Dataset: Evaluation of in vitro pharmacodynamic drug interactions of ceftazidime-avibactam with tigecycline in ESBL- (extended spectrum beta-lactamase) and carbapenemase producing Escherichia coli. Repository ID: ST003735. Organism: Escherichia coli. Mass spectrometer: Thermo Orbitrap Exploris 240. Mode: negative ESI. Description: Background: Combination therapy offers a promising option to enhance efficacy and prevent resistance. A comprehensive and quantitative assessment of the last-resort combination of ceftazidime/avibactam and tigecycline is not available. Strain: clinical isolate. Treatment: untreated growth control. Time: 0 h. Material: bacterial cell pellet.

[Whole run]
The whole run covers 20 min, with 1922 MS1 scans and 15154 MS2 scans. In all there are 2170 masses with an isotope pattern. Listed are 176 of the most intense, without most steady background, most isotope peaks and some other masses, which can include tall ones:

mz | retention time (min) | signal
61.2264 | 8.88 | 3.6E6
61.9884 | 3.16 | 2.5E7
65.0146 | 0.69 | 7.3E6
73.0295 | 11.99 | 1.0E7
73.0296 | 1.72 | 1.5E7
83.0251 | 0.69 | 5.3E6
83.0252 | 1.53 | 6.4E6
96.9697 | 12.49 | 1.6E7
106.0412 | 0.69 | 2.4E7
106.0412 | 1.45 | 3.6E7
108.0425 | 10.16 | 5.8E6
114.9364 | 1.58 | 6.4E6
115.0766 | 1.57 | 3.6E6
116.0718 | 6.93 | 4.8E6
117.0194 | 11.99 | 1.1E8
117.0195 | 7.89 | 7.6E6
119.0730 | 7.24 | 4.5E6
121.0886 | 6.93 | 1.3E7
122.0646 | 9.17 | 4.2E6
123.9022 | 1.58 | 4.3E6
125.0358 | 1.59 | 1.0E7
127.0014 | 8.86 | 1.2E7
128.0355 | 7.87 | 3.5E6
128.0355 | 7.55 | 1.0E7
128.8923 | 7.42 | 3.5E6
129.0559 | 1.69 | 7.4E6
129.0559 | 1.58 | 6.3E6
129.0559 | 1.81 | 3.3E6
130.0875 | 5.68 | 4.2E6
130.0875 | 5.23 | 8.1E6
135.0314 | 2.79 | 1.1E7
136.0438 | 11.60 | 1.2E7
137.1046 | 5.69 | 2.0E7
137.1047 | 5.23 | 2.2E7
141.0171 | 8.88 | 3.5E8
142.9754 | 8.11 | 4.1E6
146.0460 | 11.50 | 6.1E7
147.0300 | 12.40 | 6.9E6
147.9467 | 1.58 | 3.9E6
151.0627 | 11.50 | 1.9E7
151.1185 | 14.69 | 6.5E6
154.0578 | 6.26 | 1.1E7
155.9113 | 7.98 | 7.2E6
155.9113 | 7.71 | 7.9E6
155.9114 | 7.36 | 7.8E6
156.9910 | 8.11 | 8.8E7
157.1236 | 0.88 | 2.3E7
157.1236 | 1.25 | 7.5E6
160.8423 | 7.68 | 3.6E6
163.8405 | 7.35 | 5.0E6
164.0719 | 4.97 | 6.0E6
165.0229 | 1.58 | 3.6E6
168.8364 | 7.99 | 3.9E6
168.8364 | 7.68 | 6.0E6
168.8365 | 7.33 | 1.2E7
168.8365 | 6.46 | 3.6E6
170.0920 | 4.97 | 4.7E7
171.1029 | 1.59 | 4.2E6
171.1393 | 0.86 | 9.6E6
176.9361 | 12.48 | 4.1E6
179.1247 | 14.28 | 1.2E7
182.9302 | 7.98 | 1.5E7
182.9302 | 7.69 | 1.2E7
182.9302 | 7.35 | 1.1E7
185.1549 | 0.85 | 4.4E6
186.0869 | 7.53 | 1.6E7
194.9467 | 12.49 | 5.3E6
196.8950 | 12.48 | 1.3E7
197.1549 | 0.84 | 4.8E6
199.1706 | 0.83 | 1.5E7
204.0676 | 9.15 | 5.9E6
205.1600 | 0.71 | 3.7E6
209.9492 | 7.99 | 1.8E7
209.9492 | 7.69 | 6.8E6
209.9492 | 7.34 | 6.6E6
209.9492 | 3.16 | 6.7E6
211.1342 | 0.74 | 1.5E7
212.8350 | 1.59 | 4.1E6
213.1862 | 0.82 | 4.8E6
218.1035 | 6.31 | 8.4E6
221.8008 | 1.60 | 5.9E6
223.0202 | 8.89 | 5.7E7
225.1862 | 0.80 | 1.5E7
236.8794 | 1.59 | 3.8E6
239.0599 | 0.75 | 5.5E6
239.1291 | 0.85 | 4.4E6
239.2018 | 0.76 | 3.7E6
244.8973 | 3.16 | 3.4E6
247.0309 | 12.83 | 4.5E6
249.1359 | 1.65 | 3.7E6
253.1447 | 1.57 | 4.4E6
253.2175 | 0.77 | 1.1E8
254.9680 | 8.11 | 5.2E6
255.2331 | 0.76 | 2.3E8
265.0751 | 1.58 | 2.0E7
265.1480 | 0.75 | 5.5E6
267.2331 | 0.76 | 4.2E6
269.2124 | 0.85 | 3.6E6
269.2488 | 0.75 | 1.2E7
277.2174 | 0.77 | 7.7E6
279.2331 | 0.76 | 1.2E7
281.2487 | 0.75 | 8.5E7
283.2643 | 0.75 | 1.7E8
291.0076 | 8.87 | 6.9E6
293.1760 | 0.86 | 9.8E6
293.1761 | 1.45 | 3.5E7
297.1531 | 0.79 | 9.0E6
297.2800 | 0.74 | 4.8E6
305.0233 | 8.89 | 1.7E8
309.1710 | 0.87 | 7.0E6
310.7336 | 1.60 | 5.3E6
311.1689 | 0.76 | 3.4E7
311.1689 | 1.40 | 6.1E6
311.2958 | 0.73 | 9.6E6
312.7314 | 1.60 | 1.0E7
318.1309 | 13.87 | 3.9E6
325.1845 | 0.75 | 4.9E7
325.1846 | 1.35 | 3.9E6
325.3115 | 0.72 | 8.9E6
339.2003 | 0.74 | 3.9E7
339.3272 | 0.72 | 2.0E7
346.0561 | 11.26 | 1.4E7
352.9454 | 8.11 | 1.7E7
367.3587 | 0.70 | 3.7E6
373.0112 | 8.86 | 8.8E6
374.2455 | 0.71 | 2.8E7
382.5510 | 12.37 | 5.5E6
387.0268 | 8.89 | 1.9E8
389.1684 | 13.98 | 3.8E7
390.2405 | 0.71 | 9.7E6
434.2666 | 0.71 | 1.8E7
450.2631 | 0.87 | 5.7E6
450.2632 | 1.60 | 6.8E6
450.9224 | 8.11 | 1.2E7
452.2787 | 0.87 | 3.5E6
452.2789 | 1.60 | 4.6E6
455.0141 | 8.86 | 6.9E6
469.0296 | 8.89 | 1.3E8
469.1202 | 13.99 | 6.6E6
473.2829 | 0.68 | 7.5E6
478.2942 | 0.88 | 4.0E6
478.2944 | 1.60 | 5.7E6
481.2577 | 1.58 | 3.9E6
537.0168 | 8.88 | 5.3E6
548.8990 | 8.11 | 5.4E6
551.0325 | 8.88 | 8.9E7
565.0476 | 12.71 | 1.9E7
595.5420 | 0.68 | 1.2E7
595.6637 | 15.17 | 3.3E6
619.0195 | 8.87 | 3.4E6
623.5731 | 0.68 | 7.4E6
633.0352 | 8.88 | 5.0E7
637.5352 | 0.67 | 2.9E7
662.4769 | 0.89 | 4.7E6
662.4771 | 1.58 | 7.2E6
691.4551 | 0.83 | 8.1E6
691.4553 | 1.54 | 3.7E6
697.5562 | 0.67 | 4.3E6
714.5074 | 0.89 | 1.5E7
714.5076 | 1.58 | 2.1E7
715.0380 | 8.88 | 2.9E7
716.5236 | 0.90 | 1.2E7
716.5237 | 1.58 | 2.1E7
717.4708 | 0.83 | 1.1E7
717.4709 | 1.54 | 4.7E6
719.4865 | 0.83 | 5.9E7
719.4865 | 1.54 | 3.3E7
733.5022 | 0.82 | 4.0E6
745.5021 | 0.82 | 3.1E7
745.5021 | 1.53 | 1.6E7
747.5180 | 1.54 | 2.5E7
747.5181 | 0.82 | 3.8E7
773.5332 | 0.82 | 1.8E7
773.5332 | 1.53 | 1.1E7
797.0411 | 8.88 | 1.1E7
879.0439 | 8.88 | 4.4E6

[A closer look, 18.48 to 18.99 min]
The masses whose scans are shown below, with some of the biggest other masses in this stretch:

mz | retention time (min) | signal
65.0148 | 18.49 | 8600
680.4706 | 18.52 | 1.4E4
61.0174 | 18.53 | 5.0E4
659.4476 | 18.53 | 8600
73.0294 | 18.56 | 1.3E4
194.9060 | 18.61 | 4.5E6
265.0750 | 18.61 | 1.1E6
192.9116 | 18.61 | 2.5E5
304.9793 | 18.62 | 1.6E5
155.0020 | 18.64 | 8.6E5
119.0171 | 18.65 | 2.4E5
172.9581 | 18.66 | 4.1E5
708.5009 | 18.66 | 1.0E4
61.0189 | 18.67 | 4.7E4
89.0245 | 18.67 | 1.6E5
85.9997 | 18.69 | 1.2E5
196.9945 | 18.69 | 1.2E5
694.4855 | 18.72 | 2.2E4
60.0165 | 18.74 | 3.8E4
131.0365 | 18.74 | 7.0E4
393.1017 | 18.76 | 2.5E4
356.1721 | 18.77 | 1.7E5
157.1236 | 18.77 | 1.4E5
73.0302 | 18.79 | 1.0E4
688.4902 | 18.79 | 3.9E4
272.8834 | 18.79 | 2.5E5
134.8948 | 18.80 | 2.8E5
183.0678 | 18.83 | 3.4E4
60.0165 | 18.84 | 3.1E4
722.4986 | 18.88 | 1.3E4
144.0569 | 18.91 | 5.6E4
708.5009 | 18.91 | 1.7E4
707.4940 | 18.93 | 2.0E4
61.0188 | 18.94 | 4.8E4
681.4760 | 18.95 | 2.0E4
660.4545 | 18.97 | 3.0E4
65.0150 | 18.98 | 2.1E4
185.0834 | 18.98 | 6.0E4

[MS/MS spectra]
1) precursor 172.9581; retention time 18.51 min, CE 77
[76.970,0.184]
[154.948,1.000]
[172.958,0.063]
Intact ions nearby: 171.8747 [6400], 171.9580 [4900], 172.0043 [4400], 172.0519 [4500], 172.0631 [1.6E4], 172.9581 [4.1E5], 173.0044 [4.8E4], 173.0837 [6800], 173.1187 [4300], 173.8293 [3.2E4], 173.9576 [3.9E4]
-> Mass differences fit H2O to 154.948. Ion formula probably C2H5O5S2-. A better scan would help confirm this. Confidence 0.87.

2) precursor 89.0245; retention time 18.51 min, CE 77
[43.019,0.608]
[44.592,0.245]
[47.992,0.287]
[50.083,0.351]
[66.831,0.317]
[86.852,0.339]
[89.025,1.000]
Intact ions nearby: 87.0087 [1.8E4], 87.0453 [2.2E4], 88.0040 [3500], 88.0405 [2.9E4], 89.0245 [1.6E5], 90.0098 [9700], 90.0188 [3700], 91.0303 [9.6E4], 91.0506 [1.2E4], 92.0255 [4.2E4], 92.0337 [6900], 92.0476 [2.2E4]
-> Mass differences fit CH2O2 to 43.019. The ion is C3H5O3-. A better scan would help confirm this.

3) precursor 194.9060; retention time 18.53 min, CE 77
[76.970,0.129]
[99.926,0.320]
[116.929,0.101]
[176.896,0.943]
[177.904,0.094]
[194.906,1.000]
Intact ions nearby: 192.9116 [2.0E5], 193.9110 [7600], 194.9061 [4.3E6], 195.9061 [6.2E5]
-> Reads as inorganic or metal-containing ion. Confidence 0.80.

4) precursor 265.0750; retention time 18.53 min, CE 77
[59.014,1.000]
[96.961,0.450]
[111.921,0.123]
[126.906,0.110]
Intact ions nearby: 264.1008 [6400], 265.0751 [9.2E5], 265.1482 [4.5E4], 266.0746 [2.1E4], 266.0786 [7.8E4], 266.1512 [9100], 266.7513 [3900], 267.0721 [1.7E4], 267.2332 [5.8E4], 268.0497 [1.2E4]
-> Ion formula probably C10H17O6S-. Confidence 0.81.

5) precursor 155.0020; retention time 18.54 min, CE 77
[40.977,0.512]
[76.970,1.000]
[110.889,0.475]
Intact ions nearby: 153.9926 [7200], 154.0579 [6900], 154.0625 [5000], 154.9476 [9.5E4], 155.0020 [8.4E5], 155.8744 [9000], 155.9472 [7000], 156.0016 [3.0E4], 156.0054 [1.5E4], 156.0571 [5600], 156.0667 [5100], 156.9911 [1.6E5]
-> Ion formula probably C3H7O5S-. Confidence 0.74.

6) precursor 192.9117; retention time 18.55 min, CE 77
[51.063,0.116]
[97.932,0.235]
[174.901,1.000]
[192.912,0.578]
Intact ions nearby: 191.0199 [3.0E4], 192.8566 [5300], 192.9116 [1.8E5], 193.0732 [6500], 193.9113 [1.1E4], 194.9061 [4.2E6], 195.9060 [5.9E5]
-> Reads as inorganic or metal-containing ion. Confidence 0.80.

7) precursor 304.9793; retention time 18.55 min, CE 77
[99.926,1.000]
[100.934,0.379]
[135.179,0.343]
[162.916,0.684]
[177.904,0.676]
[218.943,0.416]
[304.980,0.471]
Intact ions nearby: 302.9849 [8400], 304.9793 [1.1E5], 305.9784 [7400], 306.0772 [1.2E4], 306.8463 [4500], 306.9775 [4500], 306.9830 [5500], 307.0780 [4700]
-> Reads as inorganic or metal-containing ion. Confidence 0.80.

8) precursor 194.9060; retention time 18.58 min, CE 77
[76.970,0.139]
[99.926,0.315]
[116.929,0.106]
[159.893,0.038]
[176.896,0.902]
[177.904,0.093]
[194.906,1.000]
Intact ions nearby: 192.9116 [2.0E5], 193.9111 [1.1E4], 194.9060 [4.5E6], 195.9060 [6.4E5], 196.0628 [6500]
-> Reads as inorganic or metal-containing ion. Confidence 0.80.

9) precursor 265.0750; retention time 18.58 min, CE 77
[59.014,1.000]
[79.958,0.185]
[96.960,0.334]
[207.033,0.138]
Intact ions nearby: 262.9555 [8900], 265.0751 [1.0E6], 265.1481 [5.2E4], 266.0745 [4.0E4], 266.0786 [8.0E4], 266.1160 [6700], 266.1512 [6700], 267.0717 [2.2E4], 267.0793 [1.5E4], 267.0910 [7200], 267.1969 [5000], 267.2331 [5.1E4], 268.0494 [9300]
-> Ion C10H17O6S-, likely [M-H]- of C10H18O6S; structure open. A better scan would help confirm this. Confidence 0.78.

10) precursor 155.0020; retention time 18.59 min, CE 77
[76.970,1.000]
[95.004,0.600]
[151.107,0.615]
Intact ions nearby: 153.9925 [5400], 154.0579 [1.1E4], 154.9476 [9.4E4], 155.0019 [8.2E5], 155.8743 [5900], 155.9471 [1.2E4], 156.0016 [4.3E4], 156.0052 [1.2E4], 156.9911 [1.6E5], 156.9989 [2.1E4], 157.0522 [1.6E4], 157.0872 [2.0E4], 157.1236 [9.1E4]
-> Ion formula probably C3H7O5S-.

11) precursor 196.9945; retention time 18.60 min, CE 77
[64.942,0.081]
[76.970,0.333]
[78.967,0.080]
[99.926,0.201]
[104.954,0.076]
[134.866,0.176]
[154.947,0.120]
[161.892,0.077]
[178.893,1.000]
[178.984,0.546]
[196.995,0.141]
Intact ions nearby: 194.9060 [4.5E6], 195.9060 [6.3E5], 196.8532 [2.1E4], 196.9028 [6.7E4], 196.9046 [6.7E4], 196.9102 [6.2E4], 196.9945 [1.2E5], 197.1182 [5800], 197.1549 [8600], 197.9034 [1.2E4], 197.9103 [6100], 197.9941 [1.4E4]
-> Reads as inorganic or metal-containing ion. Confidence 0.80. The spectrum may be mixed.

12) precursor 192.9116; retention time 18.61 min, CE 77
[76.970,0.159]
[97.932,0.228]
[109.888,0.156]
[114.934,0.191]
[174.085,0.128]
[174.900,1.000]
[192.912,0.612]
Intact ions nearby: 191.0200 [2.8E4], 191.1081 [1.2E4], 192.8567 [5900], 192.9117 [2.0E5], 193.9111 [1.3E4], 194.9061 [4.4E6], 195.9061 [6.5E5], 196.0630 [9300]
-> Reads as inorganic or metal-containing ion. A better scan would help confirm this. Confidence 0.78.

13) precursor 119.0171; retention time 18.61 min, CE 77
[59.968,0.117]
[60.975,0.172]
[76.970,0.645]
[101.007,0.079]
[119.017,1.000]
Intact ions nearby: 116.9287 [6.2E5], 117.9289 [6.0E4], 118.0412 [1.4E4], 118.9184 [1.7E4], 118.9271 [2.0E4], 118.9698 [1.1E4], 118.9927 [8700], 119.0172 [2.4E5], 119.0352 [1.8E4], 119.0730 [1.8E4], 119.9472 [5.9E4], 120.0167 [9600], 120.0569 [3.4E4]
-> Mass differences fit H2O to 101.007, C3H6 to 76.970. Ion formula probably C4H7O2S-. Confidence 0.51. Likely class: Sulfonyls.

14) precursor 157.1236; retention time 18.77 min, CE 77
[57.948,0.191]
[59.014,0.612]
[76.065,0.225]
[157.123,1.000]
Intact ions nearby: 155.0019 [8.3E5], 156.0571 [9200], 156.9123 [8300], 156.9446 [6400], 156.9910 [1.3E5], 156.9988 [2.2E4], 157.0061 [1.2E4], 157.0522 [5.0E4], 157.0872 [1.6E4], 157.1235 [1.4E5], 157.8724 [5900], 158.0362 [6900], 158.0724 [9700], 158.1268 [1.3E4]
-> Ion C9H17O2-, likely [M-H]- of C9H18O2; structure open. Confidence 0.77. The spectrum may be mixed.
Candidates for C9H18O2 [M-H]-, with the chance of each: 26% Heptyl acetate, CCCCCCCOC(C)=O | 74% something else

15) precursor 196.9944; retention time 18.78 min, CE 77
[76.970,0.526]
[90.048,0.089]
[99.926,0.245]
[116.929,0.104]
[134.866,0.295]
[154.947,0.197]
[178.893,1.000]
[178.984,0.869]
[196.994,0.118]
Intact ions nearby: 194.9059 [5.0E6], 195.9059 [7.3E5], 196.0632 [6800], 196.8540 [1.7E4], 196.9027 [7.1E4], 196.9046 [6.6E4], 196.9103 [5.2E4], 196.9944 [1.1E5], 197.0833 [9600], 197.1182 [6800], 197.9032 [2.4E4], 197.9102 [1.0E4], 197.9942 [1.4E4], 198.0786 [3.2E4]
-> Reads as inorganic or metal-containing ion. Confidence 0.80. The spectrum may be mixed.

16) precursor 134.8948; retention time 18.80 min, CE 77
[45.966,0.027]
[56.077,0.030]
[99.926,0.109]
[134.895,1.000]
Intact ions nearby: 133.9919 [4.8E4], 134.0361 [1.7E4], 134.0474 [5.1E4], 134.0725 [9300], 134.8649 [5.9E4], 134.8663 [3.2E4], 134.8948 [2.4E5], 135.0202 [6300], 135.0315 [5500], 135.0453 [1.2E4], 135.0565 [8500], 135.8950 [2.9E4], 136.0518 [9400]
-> Reads as inorganic or metal-containing ion. A better scan would help confirm this. Confidence 0.78.

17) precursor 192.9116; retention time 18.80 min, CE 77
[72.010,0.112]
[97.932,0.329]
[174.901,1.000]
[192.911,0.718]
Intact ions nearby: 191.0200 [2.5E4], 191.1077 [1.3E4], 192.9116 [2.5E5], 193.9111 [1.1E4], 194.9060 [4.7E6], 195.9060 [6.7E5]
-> Reads as inorganic or metal-containing ion. A better scan would help confirm this. Confidence 0.78.

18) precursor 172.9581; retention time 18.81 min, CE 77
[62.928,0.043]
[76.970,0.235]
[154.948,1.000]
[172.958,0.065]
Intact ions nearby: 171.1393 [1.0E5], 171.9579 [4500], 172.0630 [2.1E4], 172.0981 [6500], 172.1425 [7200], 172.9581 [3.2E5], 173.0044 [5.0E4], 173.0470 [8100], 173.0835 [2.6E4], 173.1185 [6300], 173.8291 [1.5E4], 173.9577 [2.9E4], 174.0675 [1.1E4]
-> Reads as inorganic or metal-containing ion. Confidence 0.65.

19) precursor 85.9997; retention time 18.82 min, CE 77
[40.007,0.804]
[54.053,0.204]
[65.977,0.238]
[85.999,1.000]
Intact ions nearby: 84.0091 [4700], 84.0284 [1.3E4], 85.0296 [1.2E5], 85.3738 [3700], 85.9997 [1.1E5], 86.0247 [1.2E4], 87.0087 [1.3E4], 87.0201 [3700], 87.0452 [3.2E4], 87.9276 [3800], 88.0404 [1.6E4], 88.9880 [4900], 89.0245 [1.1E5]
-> The ion is CN3O2-. A better scan would help confirm this.

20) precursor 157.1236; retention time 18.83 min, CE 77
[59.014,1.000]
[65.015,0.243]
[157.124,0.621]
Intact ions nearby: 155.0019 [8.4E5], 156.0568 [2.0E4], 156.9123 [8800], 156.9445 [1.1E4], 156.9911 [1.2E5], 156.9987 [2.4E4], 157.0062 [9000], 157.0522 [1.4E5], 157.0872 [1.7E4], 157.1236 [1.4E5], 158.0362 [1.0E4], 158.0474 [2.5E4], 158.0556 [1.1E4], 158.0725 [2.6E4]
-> Ion C9H17O2-, likely [M-H]- of C9H18O2; structure open. A better scan would help confirm this. Confidence 0.73. The spectrum may be mixed.
Candidates for C9H18O2 [M-H]-, with the chance of each: 26% Heptyl acetate, CCCCCCCOC(C)=O | 74% something else

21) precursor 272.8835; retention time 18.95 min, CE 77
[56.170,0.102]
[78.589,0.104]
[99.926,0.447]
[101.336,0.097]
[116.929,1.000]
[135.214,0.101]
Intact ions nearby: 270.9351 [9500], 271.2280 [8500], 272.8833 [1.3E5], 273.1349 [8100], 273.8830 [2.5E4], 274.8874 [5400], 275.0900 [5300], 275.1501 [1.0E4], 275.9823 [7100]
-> Reads as inorganic or metal-containing ion. A better scan would help confirm this. Confidence 0.78.

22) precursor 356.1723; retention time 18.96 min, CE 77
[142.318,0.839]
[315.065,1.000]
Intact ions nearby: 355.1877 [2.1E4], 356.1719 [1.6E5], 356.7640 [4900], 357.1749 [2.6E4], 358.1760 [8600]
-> Ion formula probably C17H26NO7-. A better scan would help confirm this. Much of the strong signal is not assigned to this ion.

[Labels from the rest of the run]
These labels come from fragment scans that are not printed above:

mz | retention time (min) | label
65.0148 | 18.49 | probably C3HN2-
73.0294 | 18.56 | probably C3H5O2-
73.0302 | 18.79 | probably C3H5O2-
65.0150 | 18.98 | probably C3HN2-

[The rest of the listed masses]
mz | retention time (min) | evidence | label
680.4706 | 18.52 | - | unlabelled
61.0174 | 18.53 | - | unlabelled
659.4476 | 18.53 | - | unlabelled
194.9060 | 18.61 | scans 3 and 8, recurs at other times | probably an inorganic or metal-containing ion (perhaps background, or a peak's tail)
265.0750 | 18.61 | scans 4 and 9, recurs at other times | probably C10H18O6S [M-H]- (perhaps background, or a peak's tail)
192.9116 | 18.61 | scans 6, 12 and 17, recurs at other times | probably an inorganic or metal-containing ion (perhaps background, or a peak's tail)
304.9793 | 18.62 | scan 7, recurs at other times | probably an inorganic or metal-containing ion (perhaps background, or a peak's tail)
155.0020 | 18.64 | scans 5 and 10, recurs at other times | tentatively C3H7O5S- (perhaps background, or a peak's tail)
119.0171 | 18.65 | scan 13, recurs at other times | tentatively C4H7O2S- (perhaps background, or a peak's tail)
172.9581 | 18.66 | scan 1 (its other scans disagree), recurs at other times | tentatively C2H5O5S2- (perhaps background, or a peak's tail)
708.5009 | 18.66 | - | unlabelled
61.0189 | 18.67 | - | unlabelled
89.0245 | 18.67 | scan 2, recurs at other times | probably C3H5O3- (perhaps background, or a peak's tail)
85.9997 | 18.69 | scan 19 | probably CN3O2-
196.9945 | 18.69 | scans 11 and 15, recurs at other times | probably an inorganic or metal-containing ion (perhaps background, or a peak's tail)
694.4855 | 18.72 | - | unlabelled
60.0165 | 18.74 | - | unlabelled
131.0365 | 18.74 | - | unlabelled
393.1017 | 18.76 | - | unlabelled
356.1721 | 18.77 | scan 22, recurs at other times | tentatively C17H26NO7- (the spectrum may be mixed) (perhaps background, or a peak's tail)
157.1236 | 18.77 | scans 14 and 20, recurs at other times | probably C9H18O2 [M-H]- (the spectrum may be mixed) (perhaps background, or a peak's tail)
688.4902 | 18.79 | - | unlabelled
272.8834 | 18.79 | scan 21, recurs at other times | probably an inorganic or metal-containing ion (perhaps background, or a peak's tail)
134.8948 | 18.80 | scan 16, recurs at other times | probably an inorganic or metal-containing ion (perhaps background, or a peak's tail)
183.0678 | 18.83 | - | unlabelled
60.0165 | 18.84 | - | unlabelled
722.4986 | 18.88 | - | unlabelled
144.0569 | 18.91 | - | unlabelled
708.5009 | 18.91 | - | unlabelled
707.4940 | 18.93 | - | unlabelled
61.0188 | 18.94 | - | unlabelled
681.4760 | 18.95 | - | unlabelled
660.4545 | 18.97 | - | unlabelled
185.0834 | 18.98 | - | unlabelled